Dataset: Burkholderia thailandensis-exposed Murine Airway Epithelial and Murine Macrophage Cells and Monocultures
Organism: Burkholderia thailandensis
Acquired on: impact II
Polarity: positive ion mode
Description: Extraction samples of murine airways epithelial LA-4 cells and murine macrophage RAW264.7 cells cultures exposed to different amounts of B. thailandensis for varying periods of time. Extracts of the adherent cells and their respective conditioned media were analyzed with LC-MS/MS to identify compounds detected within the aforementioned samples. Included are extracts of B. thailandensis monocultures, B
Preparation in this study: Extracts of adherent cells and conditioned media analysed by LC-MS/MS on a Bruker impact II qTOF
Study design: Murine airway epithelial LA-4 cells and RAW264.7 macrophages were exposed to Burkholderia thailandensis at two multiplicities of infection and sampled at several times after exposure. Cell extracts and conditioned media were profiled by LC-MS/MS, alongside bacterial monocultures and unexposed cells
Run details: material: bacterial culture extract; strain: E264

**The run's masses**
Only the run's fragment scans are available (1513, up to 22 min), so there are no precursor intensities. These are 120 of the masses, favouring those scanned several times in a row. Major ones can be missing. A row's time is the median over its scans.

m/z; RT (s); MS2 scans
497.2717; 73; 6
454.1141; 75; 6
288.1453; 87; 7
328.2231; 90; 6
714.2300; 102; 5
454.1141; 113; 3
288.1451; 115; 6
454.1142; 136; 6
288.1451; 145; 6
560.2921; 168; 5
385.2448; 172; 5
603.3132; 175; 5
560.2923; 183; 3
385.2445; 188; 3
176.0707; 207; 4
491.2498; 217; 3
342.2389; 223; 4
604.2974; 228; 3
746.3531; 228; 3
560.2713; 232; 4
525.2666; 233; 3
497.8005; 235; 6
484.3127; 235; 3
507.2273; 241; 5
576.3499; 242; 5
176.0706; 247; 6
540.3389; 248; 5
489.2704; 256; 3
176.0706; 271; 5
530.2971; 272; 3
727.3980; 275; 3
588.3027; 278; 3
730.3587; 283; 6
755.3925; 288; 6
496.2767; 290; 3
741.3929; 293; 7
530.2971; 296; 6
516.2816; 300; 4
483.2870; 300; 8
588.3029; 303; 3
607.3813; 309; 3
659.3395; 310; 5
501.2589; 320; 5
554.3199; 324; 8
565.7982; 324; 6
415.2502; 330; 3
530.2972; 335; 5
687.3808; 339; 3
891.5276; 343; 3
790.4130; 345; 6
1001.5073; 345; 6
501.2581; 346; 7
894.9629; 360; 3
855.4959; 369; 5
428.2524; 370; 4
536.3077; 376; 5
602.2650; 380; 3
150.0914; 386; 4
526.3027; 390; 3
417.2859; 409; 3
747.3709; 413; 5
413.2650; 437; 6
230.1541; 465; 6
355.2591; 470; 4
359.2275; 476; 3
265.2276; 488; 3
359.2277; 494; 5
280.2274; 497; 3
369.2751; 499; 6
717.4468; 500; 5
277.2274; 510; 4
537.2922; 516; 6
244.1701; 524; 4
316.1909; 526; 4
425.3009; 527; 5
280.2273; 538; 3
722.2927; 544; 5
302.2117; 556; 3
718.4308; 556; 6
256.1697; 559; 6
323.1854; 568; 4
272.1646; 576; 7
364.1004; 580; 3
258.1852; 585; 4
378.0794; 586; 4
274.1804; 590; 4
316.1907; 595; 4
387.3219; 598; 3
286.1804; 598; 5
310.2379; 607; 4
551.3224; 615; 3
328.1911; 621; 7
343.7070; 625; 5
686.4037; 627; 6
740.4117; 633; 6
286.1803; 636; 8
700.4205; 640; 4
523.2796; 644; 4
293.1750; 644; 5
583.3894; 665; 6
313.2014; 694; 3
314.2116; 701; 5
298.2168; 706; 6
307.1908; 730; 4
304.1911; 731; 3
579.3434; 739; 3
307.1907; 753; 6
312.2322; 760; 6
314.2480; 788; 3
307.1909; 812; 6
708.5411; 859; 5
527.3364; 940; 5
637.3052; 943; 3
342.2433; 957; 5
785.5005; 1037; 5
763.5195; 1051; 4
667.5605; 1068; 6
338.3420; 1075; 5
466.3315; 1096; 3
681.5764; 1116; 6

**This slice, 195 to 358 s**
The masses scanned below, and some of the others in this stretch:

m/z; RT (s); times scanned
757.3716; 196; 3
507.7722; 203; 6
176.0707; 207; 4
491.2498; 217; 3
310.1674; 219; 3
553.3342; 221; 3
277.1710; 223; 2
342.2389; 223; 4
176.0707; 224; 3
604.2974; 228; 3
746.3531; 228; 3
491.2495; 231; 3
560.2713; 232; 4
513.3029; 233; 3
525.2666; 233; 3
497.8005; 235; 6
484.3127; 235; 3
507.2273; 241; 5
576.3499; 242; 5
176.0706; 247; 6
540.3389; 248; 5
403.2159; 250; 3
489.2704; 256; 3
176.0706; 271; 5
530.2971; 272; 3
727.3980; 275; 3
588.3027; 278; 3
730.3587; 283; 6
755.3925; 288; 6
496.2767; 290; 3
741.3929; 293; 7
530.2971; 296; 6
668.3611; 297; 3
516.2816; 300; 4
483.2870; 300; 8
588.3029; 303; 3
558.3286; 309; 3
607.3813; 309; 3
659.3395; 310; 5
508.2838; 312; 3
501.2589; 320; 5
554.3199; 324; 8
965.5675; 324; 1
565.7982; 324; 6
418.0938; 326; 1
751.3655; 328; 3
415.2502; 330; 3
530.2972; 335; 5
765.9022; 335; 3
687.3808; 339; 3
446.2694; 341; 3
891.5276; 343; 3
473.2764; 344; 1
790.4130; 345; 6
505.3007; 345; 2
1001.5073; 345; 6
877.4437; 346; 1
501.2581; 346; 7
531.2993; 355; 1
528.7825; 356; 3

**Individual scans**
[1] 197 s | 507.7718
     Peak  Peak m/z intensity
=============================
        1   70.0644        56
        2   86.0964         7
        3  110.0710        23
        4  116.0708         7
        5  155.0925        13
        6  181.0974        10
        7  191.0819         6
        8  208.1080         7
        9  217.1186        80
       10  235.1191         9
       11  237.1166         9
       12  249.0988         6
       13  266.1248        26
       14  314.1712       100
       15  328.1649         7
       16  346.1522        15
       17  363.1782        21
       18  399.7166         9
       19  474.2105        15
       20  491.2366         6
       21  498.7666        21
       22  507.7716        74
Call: Small ions: 155.0925 C6H11N4O+, 116.0708 C5H10NO2+, 110.0710 C5H8N3+, 86.0964 C5H12N+.

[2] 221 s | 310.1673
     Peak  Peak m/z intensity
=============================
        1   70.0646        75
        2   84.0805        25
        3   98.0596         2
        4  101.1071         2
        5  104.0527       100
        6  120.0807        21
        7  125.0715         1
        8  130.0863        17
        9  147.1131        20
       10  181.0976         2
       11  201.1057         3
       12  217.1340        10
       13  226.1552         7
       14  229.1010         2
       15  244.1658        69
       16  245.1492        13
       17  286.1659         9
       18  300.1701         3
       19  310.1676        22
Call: Small ions: 130.0863 C6H12NO2+, 120.0807 C8H10N+, 84.0805 C5H10N+.

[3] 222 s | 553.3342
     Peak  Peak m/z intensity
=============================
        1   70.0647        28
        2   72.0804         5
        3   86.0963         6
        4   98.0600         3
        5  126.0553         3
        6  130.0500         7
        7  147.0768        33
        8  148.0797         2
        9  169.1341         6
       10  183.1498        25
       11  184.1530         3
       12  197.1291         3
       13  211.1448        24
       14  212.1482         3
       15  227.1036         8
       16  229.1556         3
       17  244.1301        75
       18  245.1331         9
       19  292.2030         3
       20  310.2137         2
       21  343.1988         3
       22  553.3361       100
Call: Tentatively CC(C)CC(N)C(=O)N1CCCC1C(=O)NC(C(=O)N1CCCC1C(=O)NC(CCC(N)=O)C(=O)O)C(C)C or a related isomer (C26H44N6O7, [M+H]+).
Fragment ions: 553.3361 precursor; 244.1301 C10H18N3O4+; 211.1448 C11H19N2O2+; 183.1498 C10H19N2O+; 169.1341 C9H17N2O+; 147.0768 C5H11N2O3+; 130.0500 C5H8NO3+; 126.0553 C6H8NO2+; 86.0963 C5H12N+; 72.0804 C4H10N+; 70.0647 C4H8N+

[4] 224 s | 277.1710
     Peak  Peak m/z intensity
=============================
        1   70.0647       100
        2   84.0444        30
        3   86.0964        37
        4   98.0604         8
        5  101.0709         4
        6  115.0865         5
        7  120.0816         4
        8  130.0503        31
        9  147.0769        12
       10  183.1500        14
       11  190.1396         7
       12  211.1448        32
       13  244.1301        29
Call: Small ions: 98.0604 C5H8NO+, 86.0964 C5H12N+, 84.0444 C4H6NO+, 70.0647 C4H8N+.

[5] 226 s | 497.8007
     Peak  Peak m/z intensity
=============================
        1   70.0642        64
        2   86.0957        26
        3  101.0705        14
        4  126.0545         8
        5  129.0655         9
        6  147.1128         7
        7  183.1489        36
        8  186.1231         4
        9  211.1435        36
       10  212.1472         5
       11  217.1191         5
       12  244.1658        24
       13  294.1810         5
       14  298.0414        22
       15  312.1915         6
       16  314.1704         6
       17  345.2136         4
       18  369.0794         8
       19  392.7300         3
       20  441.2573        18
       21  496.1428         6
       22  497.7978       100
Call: Small ions: 147.1128 C6H15N2O2+, 129.0655 C5H9N2O2+, 101.0705 C4H9N2O+.

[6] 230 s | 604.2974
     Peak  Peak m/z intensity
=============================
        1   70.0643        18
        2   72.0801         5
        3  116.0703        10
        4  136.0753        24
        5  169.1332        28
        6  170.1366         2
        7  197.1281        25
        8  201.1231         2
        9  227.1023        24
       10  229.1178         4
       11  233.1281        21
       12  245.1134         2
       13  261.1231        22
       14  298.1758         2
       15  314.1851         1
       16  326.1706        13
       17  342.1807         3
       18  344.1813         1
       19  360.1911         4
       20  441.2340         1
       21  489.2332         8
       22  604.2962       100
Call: Likely beta-casochemotide-1, CC(C)C(NC(=O)C1CCCN1C(=O)C(N)Cc1ccc(O)cc1)C(=O)NC(CCC(=O)O)C(=O)N1CCCC1C(=O)O or a close isomer (C29H41N5O9, [M+H]+). Likely class: Polypeptides.
Fragment ions: 604.2962 precursor; 489.2332 C24H33N4O7+; 441.2340 C20H33N4O7+; 360.1911 C19H26N3O4+; 344.1813 C15H26N3O6+; 342.1807 C19H24N3O3+; 326.1706 C15H24N3O5+; 298.1758 C14H24N3O4+; 261.1231 C14H17N2O3+; 245.1134 C10H17N2O5+; 233.1281 C13H17N2O2+; 229.1178 C10H17N2O4+; 227.1023 C10H15N2O4+; 201.1231 C9H17N2O3+; 197.1281 C10H17N2O2+; 169.1332 C9H17N2O+; 136.0753 C8H10NO+; 116.0703 C5H10NO2+; 72.0801 C4H10N+; 70.0643 C4H8N+

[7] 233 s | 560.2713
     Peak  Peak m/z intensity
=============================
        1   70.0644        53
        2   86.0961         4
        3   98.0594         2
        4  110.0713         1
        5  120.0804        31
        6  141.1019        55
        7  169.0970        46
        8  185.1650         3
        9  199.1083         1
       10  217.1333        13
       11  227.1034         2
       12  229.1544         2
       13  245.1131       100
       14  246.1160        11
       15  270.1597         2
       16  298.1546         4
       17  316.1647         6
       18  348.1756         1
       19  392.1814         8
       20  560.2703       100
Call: Likely CC(N)C(=O)N1CCCC1C(=O)NC(Cc1ccccc1)C(=O)N1CCCC1C(=O)NC(CCC(=O)O)C(=O)O or a close isomer (C27H37N5O8, [M+H]+). Likely class: Polypeptides.
Fragment ions: 560.2703 precursor; 392.1814 C19H26N3O6+; 316.1647 C17H22N3O3+; 298.1546 C17H20N3O2+; 245.1131 C10H17N2O5+; 217.1333 C13H17N2O+; 169.0970 C8H13N2O2+; 141.1019 C7H13N2O+; 120.0804 C8H10N+; 86.0961 C5H12N+; 70.0644 C4H8N+

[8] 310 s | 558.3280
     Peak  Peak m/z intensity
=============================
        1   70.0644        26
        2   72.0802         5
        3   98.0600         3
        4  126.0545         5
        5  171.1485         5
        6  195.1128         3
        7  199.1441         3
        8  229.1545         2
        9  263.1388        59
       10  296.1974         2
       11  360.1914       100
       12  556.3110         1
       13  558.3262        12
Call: Tentatively CC(C)C(N)C(=O)NC(C(=O)N1CCCC1C(=O)N1CCCC1C(=O)NC(Cc1ccccc1)C(=O)O)C(C)C or a related isomer (C29H43N5O6, [M+H]+). Likely class: Polypeptides.
Possible structures for C29H43N5O6 [M+H]+ (probability): CC(C)C(N)C(=O)NC(C(=O)N1CCCC1C(=O)N1CCCC1C(=O)NC(Cc1ccccc1)C(=O)O)C(C)C, p=0.46; not listed, p=0.54
Fragment ions: 558.3262 precursor; 360.1914 C19H26N3O4+; 263.1388 C14H19N2O3+; 171.1485 C9H19N2O+; 126.0545 C6H8NO2+; 72.0802 C4H10N+; 70.0644 C4H8N+

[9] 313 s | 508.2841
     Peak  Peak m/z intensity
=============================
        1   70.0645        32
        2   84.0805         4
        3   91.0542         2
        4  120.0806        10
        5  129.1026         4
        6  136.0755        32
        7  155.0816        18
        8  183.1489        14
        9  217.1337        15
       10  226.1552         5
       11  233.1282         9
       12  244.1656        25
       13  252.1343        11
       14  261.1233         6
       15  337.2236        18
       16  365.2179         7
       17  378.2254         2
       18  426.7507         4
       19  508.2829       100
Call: Small ions: 155.0816 C7H11N2O2+, 136.0755 C8H10NO+, 129.1026 C6H13N2O+, 120.0806 C8H10N+, 91.0542 C7H7+, 84.0805 C5H10N+.

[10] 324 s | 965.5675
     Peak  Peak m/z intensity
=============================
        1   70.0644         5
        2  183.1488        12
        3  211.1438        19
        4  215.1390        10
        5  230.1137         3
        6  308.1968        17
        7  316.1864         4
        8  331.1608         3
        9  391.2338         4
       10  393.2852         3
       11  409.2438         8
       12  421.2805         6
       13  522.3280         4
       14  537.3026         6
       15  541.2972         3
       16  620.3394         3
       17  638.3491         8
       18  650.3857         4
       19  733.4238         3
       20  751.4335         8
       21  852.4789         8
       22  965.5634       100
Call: Tentatively CCC(C)C(N)C(=O)N1CCCC1C(=O)N1CCCC1C(=O)NC(CC(C)C)C(=O)NC(C(=O)NC(CCC(N)=O)C(=O)NC(C(=O)N1CCCC1C(=O)NC(C(=O)O)C(C)C)C(C)O)C(C)O or a related isomer (C45H76N10O13, [M+H]+). Likely class: Polypeptides.
Fragment ions: 965.5634 precursor; 751.4335 C35H59N8O10+; 316.1864 C14H26N3O5+; 308.1968 C16H26N3O3+; 230.1137 C9H16N3O4+; 215.1390 C10H19N2O3+; 211.1438 C11H19N2O2+; 183.1488 C10H19N2O+; 70.0644 C4H8N+

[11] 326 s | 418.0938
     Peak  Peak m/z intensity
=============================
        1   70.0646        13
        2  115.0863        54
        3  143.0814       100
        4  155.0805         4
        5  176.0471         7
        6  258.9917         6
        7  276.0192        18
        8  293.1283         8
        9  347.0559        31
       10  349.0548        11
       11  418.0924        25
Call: Small ions: 143.0814 C6H11N2O2+, 115.0863 C5H11N2O+.

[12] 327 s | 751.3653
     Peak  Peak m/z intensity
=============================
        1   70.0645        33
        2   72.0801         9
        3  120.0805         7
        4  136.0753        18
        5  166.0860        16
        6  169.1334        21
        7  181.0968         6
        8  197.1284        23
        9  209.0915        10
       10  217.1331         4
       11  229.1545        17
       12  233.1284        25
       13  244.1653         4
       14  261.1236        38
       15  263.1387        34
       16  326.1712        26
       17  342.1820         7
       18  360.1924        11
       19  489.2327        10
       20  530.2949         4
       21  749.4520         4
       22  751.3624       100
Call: Likely CC(C)C(NC(=O)C1CCCN1C(=O)C(N)Cc1ccc(O)cc1)C(=O)NC(CCC(=O)O)C(=O)N1CCCC1C(=O)NC(Cc1ccccc1)C(=O)O or a close isomer (C38H50N6O10, [M+H]+).
Fragment ions: 751.3624 precursor; 489.2327 C21H35N3O10+•; 360.1924 C19H26N3O4+; 342.1820 C19H24N3O3+; 326.1712 C15H24N3O5+; 263.1387 C14H19N2O3+; 261.1236 C14H17N2O3+; 244.1653 C11H22N3O3+; 233.1284 C13H17N2O2+; 229.1545 C11H21N2O3+; 217.1331 C13H17N2O+; 209.0915 C10H13N2O3+; 197.1284 C10H17N2O2+; 181.0968 C9H13N2O2+; 169.1334 C9H17N2O+; 166.0860 C9H12NO2+; 136.0753 C8H10NO+; 120.0805 C8H10N+; 72.0801 C4H10N+; 70.0645 C4H8N+

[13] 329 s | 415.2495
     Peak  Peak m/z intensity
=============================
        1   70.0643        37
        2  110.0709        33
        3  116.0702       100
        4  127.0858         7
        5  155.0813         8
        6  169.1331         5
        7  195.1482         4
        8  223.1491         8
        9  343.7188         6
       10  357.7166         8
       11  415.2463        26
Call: Small ions: 155.0813 C7H11N2O2+, 116.0702 C5H10NO2+, 110.0709 C5H8N3+.

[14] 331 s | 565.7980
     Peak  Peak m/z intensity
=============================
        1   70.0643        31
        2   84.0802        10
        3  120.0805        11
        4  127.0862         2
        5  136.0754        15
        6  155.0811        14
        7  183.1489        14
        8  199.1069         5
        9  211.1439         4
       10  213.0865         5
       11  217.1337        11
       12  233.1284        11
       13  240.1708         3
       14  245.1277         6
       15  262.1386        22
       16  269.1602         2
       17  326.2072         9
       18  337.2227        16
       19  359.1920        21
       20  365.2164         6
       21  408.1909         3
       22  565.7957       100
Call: Small ions: 136.0754 C8H10NO+, 127.0862 C6H11N2O+, 120.0805 C8H10N+.

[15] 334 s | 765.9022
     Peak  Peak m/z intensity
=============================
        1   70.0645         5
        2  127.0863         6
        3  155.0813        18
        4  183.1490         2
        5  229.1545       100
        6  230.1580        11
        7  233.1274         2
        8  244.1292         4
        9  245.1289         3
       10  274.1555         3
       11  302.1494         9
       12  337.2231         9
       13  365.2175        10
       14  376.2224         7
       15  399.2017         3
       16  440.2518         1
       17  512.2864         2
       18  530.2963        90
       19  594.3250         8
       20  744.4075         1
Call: Small ions: 155.0813 C7H11N2O2+, 127.0863 C6H11N2O+.

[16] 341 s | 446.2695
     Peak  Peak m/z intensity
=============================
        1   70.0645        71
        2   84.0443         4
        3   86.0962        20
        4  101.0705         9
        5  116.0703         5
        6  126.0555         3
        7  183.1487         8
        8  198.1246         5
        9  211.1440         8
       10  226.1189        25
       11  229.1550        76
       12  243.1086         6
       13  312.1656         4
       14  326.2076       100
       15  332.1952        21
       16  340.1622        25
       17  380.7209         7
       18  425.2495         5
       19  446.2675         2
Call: Small ions: 101.0705 C4H9N2O+, 86.0962 C5H12N+.

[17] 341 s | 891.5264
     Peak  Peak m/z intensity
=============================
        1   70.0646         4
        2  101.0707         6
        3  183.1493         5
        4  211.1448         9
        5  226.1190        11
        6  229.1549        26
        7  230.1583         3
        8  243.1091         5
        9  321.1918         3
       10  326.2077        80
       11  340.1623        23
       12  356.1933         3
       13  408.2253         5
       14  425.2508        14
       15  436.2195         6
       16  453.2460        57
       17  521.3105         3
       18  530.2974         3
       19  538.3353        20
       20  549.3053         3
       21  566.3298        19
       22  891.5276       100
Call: Tentatively CCC(C)C(NC(=O)C(CC(N)=O)NC(=O)C(CCC(N)=O)NC(=O)C1CCCN1C(=O)C(N)CC(C)C)C(=O)N1CCCC1C(=O)N1CCCC1C(=O)NC(CC(C)C)C(=O)O or a related isomer (C42H70N10O11, [M+H]+).
Possible structures for C42H70N10O11 [M+H]+ (probability): CCC(C)C(NC(=O)C(CC(N)=O)NC(=O)C(CCC(N)=O)NC(=O)C1CCCN1C(=O)C(N)CC(C)C)C(=O)N1CCCC1C(=O)N1CCCC1C(=O)NC(CC(C)C)C(=O)O, p=0.13; not listed, p=0.87
Fragment ions: 891.5276 precursor; 538.3353 C25H44N7O6+; 425.2508 C19H33N6O5+; 326.2077 C16H28N3O4+; 243.1091 C9H15N4O4+; 229.1549 C11H21N2O3+; 226.1190 C10H16N3O3+; 211.1448 C11H19N2O2+; 183.1493 C10H19N2O+; 101.0707 C4H9N2O+; 70.0646 C4H8N+

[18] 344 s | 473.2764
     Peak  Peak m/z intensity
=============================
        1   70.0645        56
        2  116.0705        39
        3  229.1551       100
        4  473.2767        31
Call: Tentative composition C25H37N4O5+.
Possible structures for C25H36N4O5 [M+H]+ (probability): Ile-Phe-Pro-Pro, CCC(C)C(N)C(=O)NC(Cc1ccccc1)C(=O)N1CCCC1C(=O)N1CCCC1C(=O)O, p=0.13; not listed, p=0.87
Fragment ions: 473.2767 precursor; 229.1551 C11H21N2O3+; 116.0705 C5H10NO2+; 70.0645 C4H8N+

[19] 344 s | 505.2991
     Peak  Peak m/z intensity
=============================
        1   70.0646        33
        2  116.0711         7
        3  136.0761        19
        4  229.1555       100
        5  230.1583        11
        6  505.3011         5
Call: Small ions: 136.0761 C8H10NO+, 116.0711 C5H10NO2+.

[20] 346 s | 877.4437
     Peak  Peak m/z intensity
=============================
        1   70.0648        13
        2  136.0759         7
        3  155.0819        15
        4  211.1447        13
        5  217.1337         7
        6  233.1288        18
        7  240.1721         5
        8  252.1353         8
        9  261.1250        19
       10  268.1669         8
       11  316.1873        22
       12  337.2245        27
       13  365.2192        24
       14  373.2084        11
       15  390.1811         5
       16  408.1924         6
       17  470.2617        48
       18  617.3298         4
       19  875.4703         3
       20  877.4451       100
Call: Likely formula C44H60N8O11 ([M+H]+, ion C44H61N8O11+).
Fragment ions: 877.4451 precursor; 617.3298 C30H45N6O8+; 470.2617 C21H36N5O7+; 390.1811 C23H24N3O3+; 373.2084 C16H29N4O6+; 268.1669 C15H24O4+•; 252.1353 C12H18N3O3+; 233.1288 C13H17N2O2+; 217.1337 C13H17N2O+; 211.1447 C11H19N2O2+; 155.0819 C7H11N2O2+; 136.0759 C8H10NO+; 70.0648 C4H8N+

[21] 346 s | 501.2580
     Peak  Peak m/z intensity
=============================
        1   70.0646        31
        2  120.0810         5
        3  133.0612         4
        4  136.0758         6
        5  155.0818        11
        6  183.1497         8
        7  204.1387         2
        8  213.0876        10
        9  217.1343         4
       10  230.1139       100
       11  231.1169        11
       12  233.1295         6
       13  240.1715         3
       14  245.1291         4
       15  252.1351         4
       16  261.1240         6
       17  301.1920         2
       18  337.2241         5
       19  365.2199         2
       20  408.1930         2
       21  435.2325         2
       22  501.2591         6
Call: Small ions: 155.0818 C7H11N2O2+, 136.0758 C8H10NO+.

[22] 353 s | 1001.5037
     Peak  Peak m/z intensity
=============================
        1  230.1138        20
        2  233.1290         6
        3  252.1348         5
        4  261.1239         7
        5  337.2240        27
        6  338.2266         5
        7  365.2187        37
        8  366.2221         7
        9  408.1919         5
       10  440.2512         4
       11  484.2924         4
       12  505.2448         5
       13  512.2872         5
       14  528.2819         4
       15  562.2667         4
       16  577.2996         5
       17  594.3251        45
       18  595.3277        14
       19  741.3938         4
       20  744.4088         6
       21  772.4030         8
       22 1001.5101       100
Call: Unknown.

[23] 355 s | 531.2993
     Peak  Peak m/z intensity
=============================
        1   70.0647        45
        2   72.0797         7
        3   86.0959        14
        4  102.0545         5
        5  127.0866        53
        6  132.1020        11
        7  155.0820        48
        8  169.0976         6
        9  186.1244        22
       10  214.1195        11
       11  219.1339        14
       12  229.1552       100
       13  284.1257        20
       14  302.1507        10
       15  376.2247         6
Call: Small ions: 169.0976 C8H13N2O2+, 155.0820 C7H11N2O2+, 132.1020 C6H14NO2+, 127.0866 C6H11N2O+, 70.0647 C4H8N+.

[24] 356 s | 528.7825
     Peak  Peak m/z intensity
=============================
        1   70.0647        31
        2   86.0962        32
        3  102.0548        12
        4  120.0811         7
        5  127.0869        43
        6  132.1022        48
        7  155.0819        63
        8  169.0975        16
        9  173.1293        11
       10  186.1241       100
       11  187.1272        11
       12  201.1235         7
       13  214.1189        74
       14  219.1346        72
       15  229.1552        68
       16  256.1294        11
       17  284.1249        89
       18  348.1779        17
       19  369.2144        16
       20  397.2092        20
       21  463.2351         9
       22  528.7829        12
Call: Small ions: 169.0975 C8H13N2O2+, 155.0819 C7H11N2O2+, 132.1022 C6H14NO2+, 127.0869 C6H11N2O+, 120.0811 C8H10N+, 102.0548 C4H8NO2+, 86.0962 C5H12N+.

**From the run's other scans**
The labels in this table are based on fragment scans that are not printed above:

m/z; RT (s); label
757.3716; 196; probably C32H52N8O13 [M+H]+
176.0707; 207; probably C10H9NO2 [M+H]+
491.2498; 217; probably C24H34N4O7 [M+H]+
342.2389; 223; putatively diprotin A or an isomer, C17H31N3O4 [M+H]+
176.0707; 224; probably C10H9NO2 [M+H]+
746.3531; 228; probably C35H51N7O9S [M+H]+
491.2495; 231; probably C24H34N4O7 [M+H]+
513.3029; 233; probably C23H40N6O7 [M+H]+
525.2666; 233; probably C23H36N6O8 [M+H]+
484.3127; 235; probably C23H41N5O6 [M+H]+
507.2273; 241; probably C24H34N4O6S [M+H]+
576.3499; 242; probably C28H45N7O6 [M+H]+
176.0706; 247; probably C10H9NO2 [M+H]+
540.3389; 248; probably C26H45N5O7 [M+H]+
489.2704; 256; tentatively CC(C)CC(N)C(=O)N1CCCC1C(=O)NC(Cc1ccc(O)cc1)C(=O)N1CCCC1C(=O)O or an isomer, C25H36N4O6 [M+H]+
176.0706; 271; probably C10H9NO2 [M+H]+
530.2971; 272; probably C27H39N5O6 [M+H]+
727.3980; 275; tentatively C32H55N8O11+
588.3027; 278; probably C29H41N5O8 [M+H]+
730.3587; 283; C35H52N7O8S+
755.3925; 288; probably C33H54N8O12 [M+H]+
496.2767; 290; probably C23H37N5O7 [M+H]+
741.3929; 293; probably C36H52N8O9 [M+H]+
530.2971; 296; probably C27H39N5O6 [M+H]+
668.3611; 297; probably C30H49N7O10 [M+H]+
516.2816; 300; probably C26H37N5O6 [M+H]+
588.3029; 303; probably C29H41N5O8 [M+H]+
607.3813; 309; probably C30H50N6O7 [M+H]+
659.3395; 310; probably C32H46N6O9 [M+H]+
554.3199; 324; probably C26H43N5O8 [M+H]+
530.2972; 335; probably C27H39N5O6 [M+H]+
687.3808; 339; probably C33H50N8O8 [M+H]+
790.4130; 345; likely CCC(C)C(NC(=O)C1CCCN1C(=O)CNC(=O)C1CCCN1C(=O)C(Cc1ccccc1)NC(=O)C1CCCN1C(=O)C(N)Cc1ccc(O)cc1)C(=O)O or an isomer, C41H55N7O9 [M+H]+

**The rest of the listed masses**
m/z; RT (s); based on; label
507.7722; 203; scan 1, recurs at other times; unknown (perhaps background, or a peak's tail)
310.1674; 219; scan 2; unknown
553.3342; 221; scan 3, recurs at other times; tentatively CC(C)CC(N)C(=O)N1CCCC1C(=O)NC(C(=O)N1CCCC1C(=O)NC(CCC(N)=O)C(=O)O)C(C)C or an isomer, C26H44N6O7 [M+H]+ (perhaps background, or a peak's tail)
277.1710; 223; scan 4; unknown
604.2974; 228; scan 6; likely beta-casochemotide-1 or an isomer, C29H41N5O9 [M+H]+
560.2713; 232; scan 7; likely CC(N)C(=O)N1CCCC1C(=O)NC(Cc1ccccc1)C(=O)N1CCCC1C(=O)NC(CCC(=O)O)C(=O)O or an isomer, C27H37N5O8 [M+H]+
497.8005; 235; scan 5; unknown
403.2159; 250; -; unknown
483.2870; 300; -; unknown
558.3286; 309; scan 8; tentatively CC(C)C(N)C(=O)NC(C(=O)N1CCCC1C(=O)N1CCCC1C(=O)NC(Cc1ccccc1)C(=O)O)C(C)C or an isomer, C29H43N5O6 [M+H]+
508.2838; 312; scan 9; unknown
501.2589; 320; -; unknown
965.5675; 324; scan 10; tentatively CCC(C)C(N)C(=O)N1CCCC1C(=O)N1CCCC1C(=O)NC(CC(C)C)C(=O)NC(C(=O)NC(CCC(N)=O)C(=O)NC(C(=O)N1CCCC1C(=O)NC(C(=O)O)C(C)C)C(C)O)C(C)O or an isomer, C45H76N10O13 [M+H]+
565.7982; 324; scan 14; unknown
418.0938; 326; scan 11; unknown
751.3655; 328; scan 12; likely CC(C)C(NC(=O)C1CCCN1C(=O)C(N)Cc1ccc(O)cc1)C(=O)NC(CCC(=O)O)C(=O)N1CCCC1C(=O)NC(Cc1ccccc1)C(=O)O or an isomer, C38H50N6O10 [M+H]+
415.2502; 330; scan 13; unknown
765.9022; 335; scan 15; unknown
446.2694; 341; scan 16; unknown
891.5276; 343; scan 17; tentatively CCC(C)C(NC(=O)C(CC(N)=O)NC(=O)C(CCC(N)=O)NC(=O)C1CCCN1C(=O)C(N)CC(C)C)C(=O)N1CCCC1C(=O)N1CCCC1C(=O)NC(CC(C)C)C(=O)O or an isomer, C42H70N10O11 [M+H]+
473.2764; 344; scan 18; tentatively C25H37N4O5+
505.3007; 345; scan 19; unknown
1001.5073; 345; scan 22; unknown
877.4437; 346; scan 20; probably C44H60N8O11 [M+H]+
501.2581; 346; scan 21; unknown
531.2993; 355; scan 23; unknown
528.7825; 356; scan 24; unknown